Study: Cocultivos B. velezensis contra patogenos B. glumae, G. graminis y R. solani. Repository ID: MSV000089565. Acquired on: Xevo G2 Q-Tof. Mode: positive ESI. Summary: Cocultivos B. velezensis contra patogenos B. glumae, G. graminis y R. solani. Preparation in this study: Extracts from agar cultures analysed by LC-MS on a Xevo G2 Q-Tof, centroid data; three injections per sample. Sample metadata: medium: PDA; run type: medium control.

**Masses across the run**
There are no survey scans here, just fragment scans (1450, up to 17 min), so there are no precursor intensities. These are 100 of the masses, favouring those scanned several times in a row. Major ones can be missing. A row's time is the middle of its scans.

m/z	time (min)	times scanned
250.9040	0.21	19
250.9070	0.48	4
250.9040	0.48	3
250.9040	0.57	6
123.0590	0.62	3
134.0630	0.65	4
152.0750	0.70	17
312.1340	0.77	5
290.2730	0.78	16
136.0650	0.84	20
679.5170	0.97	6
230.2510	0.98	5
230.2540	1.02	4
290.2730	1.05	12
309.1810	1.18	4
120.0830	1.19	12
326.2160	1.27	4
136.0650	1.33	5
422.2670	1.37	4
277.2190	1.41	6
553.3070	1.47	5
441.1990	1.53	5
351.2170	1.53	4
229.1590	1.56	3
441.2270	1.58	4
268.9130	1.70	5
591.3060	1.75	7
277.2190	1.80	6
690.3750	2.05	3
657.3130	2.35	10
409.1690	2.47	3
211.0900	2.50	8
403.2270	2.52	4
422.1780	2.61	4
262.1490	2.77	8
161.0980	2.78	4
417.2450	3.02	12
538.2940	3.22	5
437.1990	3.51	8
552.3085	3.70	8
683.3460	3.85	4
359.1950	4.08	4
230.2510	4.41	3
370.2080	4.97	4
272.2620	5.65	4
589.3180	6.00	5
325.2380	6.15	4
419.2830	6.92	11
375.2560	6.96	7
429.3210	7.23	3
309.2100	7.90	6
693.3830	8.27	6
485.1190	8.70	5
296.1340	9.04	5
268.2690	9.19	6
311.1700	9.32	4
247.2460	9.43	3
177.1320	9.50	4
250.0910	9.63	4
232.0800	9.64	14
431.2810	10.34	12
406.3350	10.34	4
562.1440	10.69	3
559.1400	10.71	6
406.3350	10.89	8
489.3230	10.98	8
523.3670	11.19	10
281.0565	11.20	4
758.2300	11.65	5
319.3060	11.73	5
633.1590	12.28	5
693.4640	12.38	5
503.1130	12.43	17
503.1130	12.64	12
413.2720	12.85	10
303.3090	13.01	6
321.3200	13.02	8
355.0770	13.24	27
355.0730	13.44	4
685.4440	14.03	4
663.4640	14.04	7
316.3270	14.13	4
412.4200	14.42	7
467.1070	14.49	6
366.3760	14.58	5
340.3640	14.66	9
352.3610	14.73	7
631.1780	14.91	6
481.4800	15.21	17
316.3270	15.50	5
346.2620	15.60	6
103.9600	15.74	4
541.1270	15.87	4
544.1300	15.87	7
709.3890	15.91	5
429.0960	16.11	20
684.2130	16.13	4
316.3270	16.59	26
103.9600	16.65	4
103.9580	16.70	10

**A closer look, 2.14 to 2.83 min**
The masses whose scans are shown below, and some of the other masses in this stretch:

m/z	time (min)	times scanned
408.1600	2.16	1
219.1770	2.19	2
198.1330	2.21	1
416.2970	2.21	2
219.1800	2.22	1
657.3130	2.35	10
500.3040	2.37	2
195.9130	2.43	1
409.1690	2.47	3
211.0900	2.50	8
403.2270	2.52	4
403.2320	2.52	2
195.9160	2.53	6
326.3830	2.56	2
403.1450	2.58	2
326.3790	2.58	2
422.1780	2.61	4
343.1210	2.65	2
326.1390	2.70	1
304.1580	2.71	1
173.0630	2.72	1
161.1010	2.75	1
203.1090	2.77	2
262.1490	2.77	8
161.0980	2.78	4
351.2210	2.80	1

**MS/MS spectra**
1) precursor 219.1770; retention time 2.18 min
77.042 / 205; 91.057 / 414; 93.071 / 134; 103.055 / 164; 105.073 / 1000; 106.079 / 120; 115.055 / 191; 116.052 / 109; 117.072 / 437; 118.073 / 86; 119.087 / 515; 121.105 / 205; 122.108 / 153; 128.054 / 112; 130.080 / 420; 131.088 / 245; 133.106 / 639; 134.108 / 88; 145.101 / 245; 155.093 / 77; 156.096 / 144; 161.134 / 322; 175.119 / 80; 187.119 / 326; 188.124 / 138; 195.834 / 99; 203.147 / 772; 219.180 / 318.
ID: Tentative composition C15H23O+. This scan alone may not settle the call. Some main peaks are unassigned, so the spectrum may be mixed.

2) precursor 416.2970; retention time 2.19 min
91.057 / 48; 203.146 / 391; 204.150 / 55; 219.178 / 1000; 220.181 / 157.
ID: Tentative composition C29H38NO+. Some main peaks are unassigned, so the spectrum may be mixed.

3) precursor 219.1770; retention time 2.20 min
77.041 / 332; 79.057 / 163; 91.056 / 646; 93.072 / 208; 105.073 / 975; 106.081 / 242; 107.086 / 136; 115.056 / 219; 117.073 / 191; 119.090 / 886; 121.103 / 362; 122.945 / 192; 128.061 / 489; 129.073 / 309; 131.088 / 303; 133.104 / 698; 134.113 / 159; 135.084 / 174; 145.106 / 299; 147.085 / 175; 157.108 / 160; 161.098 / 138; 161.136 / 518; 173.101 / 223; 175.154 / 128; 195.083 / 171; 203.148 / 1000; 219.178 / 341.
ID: Tentative composition C15H23O+. This scan alone may not settle the call. Some main peaks are unassigned, so the spectrum may be mixed.

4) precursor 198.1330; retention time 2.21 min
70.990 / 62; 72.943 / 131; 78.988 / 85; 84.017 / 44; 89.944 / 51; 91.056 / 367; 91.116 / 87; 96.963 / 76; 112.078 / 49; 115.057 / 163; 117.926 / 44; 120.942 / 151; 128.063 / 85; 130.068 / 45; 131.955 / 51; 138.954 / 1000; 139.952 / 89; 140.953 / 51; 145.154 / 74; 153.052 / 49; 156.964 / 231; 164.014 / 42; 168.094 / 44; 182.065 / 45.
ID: Tentative composition C11H20NS+. This scan alone may not settle the call. Some main peaks are unassigned, so the spectrum may be mixed.

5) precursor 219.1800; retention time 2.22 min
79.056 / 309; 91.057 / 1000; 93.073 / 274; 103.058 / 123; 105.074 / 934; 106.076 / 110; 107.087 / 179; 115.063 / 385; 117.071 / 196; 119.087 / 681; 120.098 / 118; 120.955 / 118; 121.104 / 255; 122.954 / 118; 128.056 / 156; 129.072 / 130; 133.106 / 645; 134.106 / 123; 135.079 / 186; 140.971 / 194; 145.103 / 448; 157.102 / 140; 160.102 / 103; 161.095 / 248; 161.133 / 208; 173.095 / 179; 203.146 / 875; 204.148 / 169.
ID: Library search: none. No confident formula.

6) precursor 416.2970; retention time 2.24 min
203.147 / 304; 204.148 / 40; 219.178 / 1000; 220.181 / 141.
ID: Tentative composition C29H38NO+. Some main peaks are unassigned, so the spectrum may be mixed.

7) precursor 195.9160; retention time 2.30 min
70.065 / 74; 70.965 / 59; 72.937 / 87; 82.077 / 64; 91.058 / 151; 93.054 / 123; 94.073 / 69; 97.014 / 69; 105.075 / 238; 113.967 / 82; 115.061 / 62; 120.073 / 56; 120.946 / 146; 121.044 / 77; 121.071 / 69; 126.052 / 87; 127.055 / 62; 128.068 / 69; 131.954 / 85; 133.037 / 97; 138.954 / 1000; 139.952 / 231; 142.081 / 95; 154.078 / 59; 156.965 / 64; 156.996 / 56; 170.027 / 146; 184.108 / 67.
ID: Likely inorganic or metal-containing ion. This scan alone may not settle the call. (p = 0.78)

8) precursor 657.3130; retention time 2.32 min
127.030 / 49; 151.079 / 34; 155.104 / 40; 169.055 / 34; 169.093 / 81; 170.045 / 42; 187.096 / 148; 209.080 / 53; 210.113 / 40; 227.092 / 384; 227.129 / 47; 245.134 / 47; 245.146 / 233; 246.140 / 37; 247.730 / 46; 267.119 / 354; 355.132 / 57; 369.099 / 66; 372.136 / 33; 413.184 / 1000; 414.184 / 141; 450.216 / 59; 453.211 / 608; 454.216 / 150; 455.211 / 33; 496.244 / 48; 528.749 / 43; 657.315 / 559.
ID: Tentative composition C30H50NaO14+. (p = 0.51).
Fragment ions:
187.096 C7H16NaO4+
209.080 C9H14NaO4+
227.092 C11H15O5+
227.129 C12H19O4+
245.134 C19H17+
267.119 C21H15+
413.184 C20H29O9+
453.211 C21H34NaO9+
657.315 C30H50NaO14+ precursor

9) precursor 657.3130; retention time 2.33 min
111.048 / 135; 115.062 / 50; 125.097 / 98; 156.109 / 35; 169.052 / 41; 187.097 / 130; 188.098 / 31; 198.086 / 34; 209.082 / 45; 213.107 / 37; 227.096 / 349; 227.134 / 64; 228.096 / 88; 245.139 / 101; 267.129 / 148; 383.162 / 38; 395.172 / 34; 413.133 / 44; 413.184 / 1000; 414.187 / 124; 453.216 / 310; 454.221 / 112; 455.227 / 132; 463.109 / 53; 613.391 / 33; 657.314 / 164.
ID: Tentative composition C30H50NaO14+. (p = 0.51).
Fragment ions:
125.097 C8H13O+
187.097 C9H15O4+
209.082 C11H13O4+
245.139 C12H21O5+
413.133 C15H25O13+
413.184 C20H29O9+
453.216 C23H33O9+
455.227 C21H36NaO9+
463.109 C16H24NaO14+ (C14H26 lost)
657.314 C30H50NaO14+ precursor

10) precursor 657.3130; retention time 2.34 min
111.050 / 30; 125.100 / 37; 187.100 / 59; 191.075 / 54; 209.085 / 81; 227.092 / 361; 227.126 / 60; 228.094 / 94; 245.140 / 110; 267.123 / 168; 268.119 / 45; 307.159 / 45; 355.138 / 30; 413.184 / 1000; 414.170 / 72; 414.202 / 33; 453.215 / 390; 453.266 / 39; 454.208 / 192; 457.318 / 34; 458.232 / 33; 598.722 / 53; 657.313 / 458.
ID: C30H50NaO14+; most likely C30H50O14 as [M+Na]+. No structure assigned. This scan alone may not settle the call. (p = 0.90).
Fragment ions:
227.092 C11H15O5+
227.126 C10H20NaO4+
245.140 C12H21O5+
267.123 C12H20NaO5+
413.184 C20H29O9+
657.313 C30H50NaO14+ precursor

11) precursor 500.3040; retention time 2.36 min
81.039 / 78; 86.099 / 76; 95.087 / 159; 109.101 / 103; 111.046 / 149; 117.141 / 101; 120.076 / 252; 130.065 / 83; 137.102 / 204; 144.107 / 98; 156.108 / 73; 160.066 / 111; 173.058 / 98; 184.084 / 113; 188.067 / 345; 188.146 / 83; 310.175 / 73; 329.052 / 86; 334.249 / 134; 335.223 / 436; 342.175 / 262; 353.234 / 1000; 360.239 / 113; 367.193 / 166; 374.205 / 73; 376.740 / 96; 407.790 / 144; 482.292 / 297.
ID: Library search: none. No confident formula. Precursor loses H2O to 482.292. Low-mass fragments fit 109.101 C8H13+.

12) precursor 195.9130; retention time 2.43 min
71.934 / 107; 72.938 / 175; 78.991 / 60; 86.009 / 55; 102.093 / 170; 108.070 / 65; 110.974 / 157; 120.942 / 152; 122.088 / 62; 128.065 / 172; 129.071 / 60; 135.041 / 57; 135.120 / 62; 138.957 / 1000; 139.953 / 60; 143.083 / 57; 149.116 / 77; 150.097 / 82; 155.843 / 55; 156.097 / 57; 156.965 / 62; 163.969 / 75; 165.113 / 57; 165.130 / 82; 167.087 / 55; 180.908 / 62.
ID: Likely inorganic or metal-containing ion. This scan alone may not settle the call. (p = 0.78)

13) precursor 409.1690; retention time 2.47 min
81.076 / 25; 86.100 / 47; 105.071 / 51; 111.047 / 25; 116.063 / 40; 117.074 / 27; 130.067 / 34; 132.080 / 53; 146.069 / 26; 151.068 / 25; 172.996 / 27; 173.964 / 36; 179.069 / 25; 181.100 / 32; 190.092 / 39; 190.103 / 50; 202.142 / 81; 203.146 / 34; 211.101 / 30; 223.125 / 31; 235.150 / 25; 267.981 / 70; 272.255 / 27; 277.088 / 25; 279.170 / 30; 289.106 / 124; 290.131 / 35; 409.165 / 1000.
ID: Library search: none. No confident formula. Low-mass fragments fit 130.067 C9H8N+, 105.071 C8H9+.

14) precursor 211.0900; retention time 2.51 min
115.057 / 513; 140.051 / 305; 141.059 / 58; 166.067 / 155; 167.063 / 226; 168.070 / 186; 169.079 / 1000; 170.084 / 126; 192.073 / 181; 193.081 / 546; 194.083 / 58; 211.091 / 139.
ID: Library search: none. No confident formula. Precursor loses C2H2O to 169.079, CH3NO to 166.067.

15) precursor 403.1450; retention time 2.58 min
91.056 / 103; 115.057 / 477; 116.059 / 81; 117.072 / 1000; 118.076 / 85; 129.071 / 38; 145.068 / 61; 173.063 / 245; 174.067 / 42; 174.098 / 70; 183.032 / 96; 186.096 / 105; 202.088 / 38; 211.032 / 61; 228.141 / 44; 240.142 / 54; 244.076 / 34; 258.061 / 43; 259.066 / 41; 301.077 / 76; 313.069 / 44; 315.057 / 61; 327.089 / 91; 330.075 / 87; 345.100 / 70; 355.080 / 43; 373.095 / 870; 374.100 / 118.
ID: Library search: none. Candidate ion formulas, none certain: C20H21F2N4OS+ 0.90. Top candidate: [M+H]+ of C20H20F2N4OS. If C20H21F2N4OS+: assigned ions: 373.095 C18H15F2N4OS+, 345.100 C17H15F2N4S+, 259.066 C12H11N4OS+, 228.141 C15H18NO+, 186.096 C9H16NOS+, 145.068 C7H13OS+, 117.072 C6H10FO+, 115.057 C6H8FO+, 91.056 C4H8FO+.

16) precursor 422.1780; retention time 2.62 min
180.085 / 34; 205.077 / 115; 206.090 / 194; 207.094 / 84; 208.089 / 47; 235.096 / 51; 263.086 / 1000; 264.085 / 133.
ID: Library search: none. Candidate ion formulas, none certain: C20H28N3O5S+ 0.26.

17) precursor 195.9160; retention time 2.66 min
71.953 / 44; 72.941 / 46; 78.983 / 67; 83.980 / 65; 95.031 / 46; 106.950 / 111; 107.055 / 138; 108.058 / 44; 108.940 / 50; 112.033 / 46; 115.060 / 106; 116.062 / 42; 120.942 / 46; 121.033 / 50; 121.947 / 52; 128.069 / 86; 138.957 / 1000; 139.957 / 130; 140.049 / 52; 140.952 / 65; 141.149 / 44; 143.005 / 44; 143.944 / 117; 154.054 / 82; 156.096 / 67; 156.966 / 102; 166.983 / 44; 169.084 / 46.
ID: Likely inorganic or metal-containing ion. This scan alone may not settle the call. (p = 0.78)

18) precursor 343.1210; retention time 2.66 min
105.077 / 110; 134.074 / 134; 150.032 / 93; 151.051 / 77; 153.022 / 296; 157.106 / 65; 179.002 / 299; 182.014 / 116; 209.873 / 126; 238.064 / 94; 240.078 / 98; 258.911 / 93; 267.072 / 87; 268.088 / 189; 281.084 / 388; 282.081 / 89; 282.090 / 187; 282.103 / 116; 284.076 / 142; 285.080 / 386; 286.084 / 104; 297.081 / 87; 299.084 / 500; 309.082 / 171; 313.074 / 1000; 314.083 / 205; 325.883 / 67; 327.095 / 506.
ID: C19H19O6+; most likely C19H18O6 as [M+H]+. No structure assigned. Some main peaks are unassigned, so the spectrum may be mixed.

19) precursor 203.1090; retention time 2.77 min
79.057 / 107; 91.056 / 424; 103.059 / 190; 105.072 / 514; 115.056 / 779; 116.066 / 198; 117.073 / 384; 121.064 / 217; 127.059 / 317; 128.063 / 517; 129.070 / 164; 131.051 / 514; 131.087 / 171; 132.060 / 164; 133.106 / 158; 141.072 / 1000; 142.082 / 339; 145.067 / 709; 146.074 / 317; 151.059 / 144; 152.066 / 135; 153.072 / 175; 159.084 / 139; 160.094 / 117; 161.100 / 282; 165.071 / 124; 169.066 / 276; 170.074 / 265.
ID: Tentative composition C13H15O2+. The call may need more than this one scan. Some main peaks are unassigned, so the spectrum may be mixed.

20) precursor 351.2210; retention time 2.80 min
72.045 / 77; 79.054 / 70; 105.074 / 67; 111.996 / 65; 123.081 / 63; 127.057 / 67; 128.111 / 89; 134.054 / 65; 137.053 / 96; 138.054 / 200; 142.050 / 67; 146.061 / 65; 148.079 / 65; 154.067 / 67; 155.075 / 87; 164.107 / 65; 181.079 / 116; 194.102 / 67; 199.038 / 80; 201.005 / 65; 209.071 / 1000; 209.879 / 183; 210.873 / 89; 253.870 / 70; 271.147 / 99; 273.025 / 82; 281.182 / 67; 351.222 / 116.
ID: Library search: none. No confident formula. Low-mass fragments fit 154.067 C11H8N+, 79.054 C6H7+, 72.045 C3H6NO+.

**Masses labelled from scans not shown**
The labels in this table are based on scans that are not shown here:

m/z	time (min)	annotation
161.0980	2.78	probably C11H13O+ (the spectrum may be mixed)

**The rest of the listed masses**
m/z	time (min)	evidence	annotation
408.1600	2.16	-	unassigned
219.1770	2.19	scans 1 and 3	tentatively C15H23O+ (the spectrum may be mixed)
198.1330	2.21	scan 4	tentatively C11H20NS+ (the spectrum may be mixed)
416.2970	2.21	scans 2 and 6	tentatively C29H38NO+ (the spectrum may be mixed)
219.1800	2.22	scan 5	unassigned
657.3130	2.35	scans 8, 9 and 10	probably C30H50O14 [M+Na]+
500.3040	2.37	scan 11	unassigned
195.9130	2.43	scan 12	probably an inorganic or metal-containing ion
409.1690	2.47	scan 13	unassigned
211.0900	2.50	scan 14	unassigned
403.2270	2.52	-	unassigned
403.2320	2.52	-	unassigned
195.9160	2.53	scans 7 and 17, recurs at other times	probably an inorganic or metal-containing ion (perhaps background, or a peak's tail)
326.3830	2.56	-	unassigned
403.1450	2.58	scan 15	unassigned
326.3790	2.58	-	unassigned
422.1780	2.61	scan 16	unassigned
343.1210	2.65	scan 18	probably C19H18O6 [M+H]+ (the spectrum may be mixed)
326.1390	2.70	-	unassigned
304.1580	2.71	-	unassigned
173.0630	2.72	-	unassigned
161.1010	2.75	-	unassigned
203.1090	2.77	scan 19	tentatively C13H15O2+ (the spectrum may be mixed)
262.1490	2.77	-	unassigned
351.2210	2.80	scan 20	unassigned